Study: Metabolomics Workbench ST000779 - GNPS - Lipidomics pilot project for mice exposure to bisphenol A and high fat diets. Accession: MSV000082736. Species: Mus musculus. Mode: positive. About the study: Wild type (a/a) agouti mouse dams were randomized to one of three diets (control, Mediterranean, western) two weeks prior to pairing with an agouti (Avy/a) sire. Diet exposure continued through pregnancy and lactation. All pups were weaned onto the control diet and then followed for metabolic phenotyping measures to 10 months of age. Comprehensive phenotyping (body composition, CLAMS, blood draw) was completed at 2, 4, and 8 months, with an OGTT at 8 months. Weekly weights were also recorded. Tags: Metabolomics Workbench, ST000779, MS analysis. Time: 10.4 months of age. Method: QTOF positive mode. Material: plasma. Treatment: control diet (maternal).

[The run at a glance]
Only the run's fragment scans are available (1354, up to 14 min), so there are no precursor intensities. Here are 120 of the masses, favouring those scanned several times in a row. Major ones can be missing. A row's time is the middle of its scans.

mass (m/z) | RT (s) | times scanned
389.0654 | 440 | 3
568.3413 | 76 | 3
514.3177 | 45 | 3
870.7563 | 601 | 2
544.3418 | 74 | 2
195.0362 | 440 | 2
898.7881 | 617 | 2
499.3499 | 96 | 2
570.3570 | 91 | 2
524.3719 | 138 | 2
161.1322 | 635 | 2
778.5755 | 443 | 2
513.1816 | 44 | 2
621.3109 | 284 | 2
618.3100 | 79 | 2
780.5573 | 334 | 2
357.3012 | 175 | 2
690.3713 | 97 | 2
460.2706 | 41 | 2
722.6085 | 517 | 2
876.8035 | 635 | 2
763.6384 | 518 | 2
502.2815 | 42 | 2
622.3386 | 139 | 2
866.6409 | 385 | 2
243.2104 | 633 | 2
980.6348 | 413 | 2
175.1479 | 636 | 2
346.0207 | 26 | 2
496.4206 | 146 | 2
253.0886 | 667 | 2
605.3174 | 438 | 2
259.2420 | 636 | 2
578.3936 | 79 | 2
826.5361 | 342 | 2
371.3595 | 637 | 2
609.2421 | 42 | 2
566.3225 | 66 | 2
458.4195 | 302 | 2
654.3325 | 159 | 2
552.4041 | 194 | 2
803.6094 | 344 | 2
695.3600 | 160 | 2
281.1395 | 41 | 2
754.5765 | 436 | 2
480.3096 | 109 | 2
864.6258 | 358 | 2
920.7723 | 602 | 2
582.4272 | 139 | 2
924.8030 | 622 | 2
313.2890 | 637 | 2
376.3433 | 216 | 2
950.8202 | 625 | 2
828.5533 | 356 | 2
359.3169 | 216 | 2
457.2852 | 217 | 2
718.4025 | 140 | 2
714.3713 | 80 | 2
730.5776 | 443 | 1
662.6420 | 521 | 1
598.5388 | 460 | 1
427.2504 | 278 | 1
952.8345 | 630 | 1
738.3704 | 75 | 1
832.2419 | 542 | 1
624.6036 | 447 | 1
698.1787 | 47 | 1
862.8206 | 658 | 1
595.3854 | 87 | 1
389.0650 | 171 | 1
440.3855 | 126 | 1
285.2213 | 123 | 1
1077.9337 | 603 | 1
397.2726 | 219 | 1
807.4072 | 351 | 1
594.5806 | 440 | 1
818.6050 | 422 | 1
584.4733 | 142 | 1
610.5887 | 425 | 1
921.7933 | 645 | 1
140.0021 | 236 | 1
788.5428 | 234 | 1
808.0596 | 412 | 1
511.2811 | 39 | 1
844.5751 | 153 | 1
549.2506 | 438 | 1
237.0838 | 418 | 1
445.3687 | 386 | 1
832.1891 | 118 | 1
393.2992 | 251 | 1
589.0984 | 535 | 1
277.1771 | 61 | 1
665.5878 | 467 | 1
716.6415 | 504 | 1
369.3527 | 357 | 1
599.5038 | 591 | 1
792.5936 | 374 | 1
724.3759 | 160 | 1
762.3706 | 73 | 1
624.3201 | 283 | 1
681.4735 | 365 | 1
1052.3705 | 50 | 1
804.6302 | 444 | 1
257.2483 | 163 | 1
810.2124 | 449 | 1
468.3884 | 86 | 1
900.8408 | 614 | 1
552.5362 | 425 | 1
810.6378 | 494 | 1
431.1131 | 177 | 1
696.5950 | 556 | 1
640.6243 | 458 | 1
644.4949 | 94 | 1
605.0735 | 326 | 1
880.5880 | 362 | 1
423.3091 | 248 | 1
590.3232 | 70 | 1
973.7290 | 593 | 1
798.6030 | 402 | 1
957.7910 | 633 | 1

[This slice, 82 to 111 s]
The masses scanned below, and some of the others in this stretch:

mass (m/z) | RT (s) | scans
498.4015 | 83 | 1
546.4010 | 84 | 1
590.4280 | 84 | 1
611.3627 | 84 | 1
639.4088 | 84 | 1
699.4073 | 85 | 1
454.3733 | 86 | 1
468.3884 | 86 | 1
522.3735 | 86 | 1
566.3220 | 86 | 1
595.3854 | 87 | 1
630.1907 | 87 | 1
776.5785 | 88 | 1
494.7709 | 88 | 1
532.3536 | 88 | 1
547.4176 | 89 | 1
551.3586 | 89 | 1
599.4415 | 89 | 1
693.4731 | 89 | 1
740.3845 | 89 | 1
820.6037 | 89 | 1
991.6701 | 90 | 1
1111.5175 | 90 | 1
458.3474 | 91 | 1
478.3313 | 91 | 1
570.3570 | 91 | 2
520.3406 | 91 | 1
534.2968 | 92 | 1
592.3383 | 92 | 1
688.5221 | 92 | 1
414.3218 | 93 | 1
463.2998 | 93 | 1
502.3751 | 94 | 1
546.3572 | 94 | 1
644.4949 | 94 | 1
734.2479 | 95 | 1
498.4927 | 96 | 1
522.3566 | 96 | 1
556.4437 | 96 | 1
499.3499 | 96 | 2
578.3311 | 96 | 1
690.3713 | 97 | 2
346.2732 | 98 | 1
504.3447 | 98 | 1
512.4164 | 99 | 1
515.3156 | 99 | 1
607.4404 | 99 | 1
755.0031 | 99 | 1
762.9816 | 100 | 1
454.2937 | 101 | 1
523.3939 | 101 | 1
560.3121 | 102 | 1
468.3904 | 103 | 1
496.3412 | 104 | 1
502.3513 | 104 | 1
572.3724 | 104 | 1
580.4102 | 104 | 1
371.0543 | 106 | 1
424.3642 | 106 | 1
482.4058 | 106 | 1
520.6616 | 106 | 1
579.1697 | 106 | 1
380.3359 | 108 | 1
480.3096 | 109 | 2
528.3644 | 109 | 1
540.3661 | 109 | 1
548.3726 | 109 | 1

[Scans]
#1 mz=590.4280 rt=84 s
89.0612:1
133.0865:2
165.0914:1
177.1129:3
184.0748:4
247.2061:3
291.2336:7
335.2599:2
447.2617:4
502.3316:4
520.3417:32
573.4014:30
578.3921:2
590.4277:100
Composition C31H60NO9+; not identified further. A better scan would help confirm this.
Peak formulas, by exact mass: 165.0914: C10H13O2+ | 247.2061: C17H27O+ | 291.2336: C19H31O2+ | 447.2617: C22H39O9+ | 573.4014: C31H57O9+ loss of NH3 | 590.4277: precursor

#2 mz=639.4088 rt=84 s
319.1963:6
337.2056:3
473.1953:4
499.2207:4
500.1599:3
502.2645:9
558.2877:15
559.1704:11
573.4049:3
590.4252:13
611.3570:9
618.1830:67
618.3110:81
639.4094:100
Composition C33H60NaO10+; not identified further. Another ion of the same compound would help confirm this. Much of the strong signal is not assigned to this ion.

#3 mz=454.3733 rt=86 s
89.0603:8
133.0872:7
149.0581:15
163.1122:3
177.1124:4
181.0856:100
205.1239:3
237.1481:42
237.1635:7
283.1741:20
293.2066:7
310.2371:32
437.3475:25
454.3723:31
Neutral losses: NH3 to 437.3475. Low-mass fragments fit 133.0872 C6H13O3+, 89.0603 C4H9O2+. Formula: undetermined. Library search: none.

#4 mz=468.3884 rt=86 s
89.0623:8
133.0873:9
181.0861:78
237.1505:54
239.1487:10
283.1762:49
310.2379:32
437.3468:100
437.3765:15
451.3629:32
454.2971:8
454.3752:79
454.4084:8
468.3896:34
Neutral losses: NH3 to 451.3629, CH5N to 437.3468. Low-mass fragments fit 133.0873 C6H13O3+. Formula: undetermined. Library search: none.

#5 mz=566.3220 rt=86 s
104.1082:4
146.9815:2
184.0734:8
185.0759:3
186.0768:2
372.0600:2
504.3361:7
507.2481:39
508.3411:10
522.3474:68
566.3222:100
Best ion formula, uncertain: C28H50NNaO7P+.

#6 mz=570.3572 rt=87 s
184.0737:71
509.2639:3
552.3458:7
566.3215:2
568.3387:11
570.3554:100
Likely formula C30H52NO7P ([M+H]+, ion C30H53NO7P+). Likely class: Glycerophospholipids.
Peak formulas, by exact mass: 184.0737: C5H15NO4P+ | 552.3458: C30H51NO6P+ loss of H2O | 570.3554: precursor

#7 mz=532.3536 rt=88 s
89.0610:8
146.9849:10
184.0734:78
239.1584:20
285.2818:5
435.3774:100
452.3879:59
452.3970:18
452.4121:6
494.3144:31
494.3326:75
Neutral losses: SO3 to 452.3970, HPO3 to 452.3879. Formula: undetermined. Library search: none.

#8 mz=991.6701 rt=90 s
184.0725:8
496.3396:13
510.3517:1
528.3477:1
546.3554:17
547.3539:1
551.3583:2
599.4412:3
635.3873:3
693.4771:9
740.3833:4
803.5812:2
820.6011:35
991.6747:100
Best ion formula, uncertain: C48H101N2O14P2+. A better scan would help confirm this.

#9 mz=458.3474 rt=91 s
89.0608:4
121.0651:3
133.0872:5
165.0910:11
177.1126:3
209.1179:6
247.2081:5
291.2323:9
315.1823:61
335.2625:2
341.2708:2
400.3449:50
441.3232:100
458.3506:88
Composition C25H48NO6+; not identified further. Likely class: Benzene and substituted derivatives.
Peak formulas, by exact mass: 165.0910: C10H13O2+ | 209.1179: C12H17O3+ | 315.1823: C16H27O6+ | 400.3449: C23H46NO4+ loss of C2H2O2 | 441.3232: C25H45O6+ loss of NH3 | 458.3506: precursor

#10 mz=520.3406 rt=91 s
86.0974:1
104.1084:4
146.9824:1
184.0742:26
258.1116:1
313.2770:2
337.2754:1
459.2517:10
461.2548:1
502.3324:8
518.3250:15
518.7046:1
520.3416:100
Composition C26H51NO7P+; not identified further.
Peak formulas, by exact mass: 184.0742: C5H15NO4P+ | 502.3324: C26H49NO6P+ loss of H2O | 520.3416: precursor

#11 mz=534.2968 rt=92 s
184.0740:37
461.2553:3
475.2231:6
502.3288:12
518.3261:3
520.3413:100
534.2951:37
Best ion formula, uncertain: C24H50KNO7P+. Much of the strong signal is not assigned to this ion.

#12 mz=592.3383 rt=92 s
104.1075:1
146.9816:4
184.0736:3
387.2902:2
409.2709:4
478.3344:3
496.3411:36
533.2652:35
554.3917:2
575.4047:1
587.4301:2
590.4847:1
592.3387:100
Elutes with scan 6, and the two masses fit one molecule, C30H52NO7P, as [M+H]+ there and [M+Na]+ here. The ion is then C30H52NNaO7P+.
Peak formulas, by exact mass: 104.1075: C5H14NO+ | 146.9816: C2H5NaO4P+ | 533.2652: C27H43NaO7P+ loss of C3H9N | 592.3387: precursor

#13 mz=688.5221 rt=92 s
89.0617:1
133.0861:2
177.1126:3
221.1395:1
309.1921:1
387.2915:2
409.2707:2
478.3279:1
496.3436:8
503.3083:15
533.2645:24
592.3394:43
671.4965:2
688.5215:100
Best ion formula, uncertain: C34H74NO12+. A better scan would help confirm this.

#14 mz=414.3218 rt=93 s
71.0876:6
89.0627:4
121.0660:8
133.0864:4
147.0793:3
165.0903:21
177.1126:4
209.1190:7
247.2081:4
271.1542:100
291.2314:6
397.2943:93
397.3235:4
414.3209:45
Likely formula C23H40O5 ([M+NH4]+, ion C23H44NO5+).
Peak formulas, by exact mass: 121.0660: C8H9O+ | 209.1190: C12H17O3+ | 271.1542: C14H23O5+ | 397.2943: C23H41O5+ loss of NH3 | 414.3209: precursor

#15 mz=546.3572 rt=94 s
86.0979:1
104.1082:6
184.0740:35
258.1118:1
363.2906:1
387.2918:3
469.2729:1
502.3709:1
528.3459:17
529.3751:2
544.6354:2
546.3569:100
lysophosphatidylcholine; LPC 20:3; C28H52NO7P; [M+H]+.
Peak formulas, by exact mass: 104.1082: C5H14NO+ | 184.0740: C5H15NO4P+ | 387.2918: C25H39O3+ | 528.3459: C28H51NO6P+ loss of H2O | 546.3569: precursor

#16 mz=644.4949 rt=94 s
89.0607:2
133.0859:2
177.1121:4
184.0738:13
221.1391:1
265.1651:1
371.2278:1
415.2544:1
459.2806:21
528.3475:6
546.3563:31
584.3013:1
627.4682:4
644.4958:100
Neutral losses: NH3 to 627.4682. Low-mass fragments fit 89.0607 C4H9O2+. Formula: undetermined. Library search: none.

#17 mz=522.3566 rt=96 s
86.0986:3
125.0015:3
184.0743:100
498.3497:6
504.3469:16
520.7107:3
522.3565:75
Composition C26H53NO7P+; not identified further.
Peak formulas, by exact mass: 184.0743: C5H15NO4P+ | 504.3469: C26H51NO6P+ loss of H2O | 522.3565: precursor

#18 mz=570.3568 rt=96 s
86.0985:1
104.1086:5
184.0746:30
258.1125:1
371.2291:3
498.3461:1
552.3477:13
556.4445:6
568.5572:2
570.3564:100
Fragments are those of a lysophosphatidylcholine. Mass fits LPC 22:5, C30H52NO7P, as [M+H]+.
Peak formulas, by exact mass: 184.0746: C5H15NO4P+ | 552.3477: C30H51NO6P+ loss of H2O | 570.3564: precursor

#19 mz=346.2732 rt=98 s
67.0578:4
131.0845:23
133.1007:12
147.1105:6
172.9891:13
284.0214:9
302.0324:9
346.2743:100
Best ion formula, uncertain: C22H36NO2+. A better scan would help confirm this.

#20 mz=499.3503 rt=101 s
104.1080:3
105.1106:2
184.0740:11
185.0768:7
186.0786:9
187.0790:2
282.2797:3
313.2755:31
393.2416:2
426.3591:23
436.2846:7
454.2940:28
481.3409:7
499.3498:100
Neutral losses: H2O to 481.3409, C2H7N to 454.2940. Low-mass fragments fit 104.1080 C5H14NO+. Ranked ion formulas (unconfirmed): C25H47N4O6+, score 0.24; C28H48N2NaO4+, score 0.16. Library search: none.

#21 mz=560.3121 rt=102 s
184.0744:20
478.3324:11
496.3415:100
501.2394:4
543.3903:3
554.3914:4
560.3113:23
Likely the lipid LPC 18:1 (C26H52NO7P, [M+K]+). Another ion of the same compound would help confirm this.
Peak formulas, by exact mass: 501.2394: C23H43KO7P+ loss of C3H9N | 560.3113: precursor

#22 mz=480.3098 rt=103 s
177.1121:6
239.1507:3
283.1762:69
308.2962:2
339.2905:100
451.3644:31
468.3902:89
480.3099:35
Lipid: LPE 18:1 (C23H46NO7P, [M+H]+).
Peak formulas, by exact mass: 177.1121: C8H17O4+ | 339.2905: C21H39O3+ | 480.3099: precursor

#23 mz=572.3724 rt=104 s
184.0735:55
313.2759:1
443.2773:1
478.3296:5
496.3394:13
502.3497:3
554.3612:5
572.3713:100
Best ion formula, uncertain: C30H55NO7P+.
Peak formulas, by exact mass: 184.0735: C5H15NO4P+ | 478.3296: C24H49NO6P+ loss of C6H6O | 496.3394: C24H51NO7P+ loss of C6H4 | 554.3612: C30H53NO6P+ loss of H2O | 572.3713: precursor

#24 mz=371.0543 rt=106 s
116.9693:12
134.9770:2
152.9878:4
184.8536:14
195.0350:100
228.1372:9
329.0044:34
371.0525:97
Likely metal adduct ion.

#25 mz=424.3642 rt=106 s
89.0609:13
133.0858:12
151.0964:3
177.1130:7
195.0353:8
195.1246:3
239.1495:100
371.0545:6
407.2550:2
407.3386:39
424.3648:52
[M+NH4]+ of C22H46O6; probably Laureth-5, CCCCCCCCCCCCOCCOCCOCCOCCOCCO or a near isomer.
Peak formulas, by exact mass: 239.1495: C10H23O6+ | 407.3386: C22H47O6+ loss of NH3 | 424.3648: precursor

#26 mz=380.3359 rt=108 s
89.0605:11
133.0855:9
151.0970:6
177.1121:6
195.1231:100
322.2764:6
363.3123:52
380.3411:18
[M+NH4]+ of C20H42O5; probably 3,6,9,12-Tetraoxatetracosan-1-ol, CCCCCCCCCCCCOCCOCCOCCOCCO or a near isomer.
Peak formulas, by exact mass: 151.0970: C6H15O4+ | 195.1231: C8H19O5+ | 363.3123: C20H43O5+ loss of NH3 | 380.3411: precursor

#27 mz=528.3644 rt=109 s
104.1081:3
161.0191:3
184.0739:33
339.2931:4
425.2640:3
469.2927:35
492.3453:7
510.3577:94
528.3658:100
Neutral losses: C3H9N to 469.2927. Ranked ion formulas (unconfirmed): C30H51NNaO5+, score 0.09. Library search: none.

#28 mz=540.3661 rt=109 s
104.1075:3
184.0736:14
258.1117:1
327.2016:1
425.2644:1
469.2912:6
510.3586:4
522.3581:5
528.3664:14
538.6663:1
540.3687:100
A weak lead: LPC 18:0;O, C26H54NO8P, [M+H]+.
Peak formulas, by exact mass: 104.1075: C5H14NO+ | 184.0736: C5H15NO4P+ | 258.1117: C8H21NO6P+ | 510.3586: C25H53NO7P+ loss of CH2O | 522.3581: C26H53NO7P+ loss of H2O | 540.3687: precursor

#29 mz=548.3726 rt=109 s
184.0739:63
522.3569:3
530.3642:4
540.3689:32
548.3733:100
Likely the lipid LPC 20:2 (C28H54NO7P, [M+H]+).
Peak formulas, by exact mass: 184.0739: C5H15NO4P+ | 522.3569: C26H53NO7P+ loss of C2H2 | 530.3642: C28H53NO6P+ loss of H2O | 548.3733: precursor

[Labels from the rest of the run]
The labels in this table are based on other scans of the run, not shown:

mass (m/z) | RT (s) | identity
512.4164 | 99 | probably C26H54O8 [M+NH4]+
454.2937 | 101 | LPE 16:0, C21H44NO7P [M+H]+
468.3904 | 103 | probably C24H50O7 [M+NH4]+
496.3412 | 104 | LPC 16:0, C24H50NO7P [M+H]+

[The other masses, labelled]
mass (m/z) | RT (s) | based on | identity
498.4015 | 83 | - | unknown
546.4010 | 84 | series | probably a PEG-type polymer or detergent, one of a series 44.026 Da apart in neutral mass
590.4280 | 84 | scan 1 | probably C31H60NO9+, in a PEG-type series, so probably a contaminant
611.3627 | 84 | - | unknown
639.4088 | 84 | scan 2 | probably C33H60NaO10+ (the spectrum may be mixed)
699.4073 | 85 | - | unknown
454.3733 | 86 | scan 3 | unknown
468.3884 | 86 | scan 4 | unknown
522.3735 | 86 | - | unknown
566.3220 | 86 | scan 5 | tentatively C28H50NNaO7P+
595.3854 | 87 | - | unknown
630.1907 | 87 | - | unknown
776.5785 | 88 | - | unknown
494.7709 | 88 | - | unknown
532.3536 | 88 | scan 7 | unknown
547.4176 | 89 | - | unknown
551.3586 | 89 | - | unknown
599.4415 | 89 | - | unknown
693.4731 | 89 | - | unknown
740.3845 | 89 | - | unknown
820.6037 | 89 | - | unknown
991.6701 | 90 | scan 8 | tentatively C48H101N2O14P2+
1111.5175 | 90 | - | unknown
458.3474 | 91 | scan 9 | C25H48NO6+, in a PEG-type series, so probably a contaminant
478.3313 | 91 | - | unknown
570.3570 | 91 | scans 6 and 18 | LPC 22:5, C30H52NO7P [M+H]+
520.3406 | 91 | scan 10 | C26H51NO7P+
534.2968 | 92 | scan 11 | tentatively C24H50KNO7P+ (the spectrum may be mixed)
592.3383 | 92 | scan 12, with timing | probably [M+Na]+ of the molecule that gives 570.3570 (LPC 22:5)
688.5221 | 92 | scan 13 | tentatively C34H74NO12+
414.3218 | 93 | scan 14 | probably C23H40O5 [M+NH4]+, in a PEG-type series, so probably a contaminant
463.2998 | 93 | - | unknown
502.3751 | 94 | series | probably a PEG-type polymer or detergent, one of a series 44.026 Da apart in neutral mass
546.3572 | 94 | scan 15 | LPC 20:3, C28H52NO7P [M+H]+
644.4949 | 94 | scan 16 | unknown
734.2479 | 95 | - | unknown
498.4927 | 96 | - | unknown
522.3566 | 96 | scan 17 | C26H53NO7P+
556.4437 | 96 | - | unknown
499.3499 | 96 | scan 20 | unknown
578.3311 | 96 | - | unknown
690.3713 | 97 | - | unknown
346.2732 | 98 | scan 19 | tentatively C22H36NO2+
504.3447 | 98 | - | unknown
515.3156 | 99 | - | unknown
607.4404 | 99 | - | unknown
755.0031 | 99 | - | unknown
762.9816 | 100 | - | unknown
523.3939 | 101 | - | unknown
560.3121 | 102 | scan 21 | likely LPC 18:1, C26H52NO7P [M+K]+
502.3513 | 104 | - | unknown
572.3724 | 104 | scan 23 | tentatively C30H55NO7P+
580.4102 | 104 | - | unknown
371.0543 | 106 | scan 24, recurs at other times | probably a metal adduct ion (perhaps background, or a peak's tail)
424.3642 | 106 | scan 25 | likely Laureth-5 or an isomer, C22H46O6 [M+NH4]+, usually a lab contaminant
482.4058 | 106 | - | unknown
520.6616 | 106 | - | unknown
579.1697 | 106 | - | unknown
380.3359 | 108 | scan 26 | likely 3,6,9,12-Tetraoxatetracosan-1-ol or an isomer, C20H42O5 [M+NH4]+, usually a lab contaminant
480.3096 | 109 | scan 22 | LPE 18:1, C23H46NO7P [M+H]+
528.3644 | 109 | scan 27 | unknown
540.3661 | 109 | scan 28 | tentatively LPC 18:0;O, C26H54NO8P [M+H]+
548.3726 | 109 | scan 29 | likely LPC 20:2, C28H54NO7P [M+H]+

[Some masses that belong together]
- At 91 s, 2 masses probably come from one molecule, LPC 22:5 (C30H52NO7P): 570.3570 [M+H]+ and 592.3383 [M+Na]+.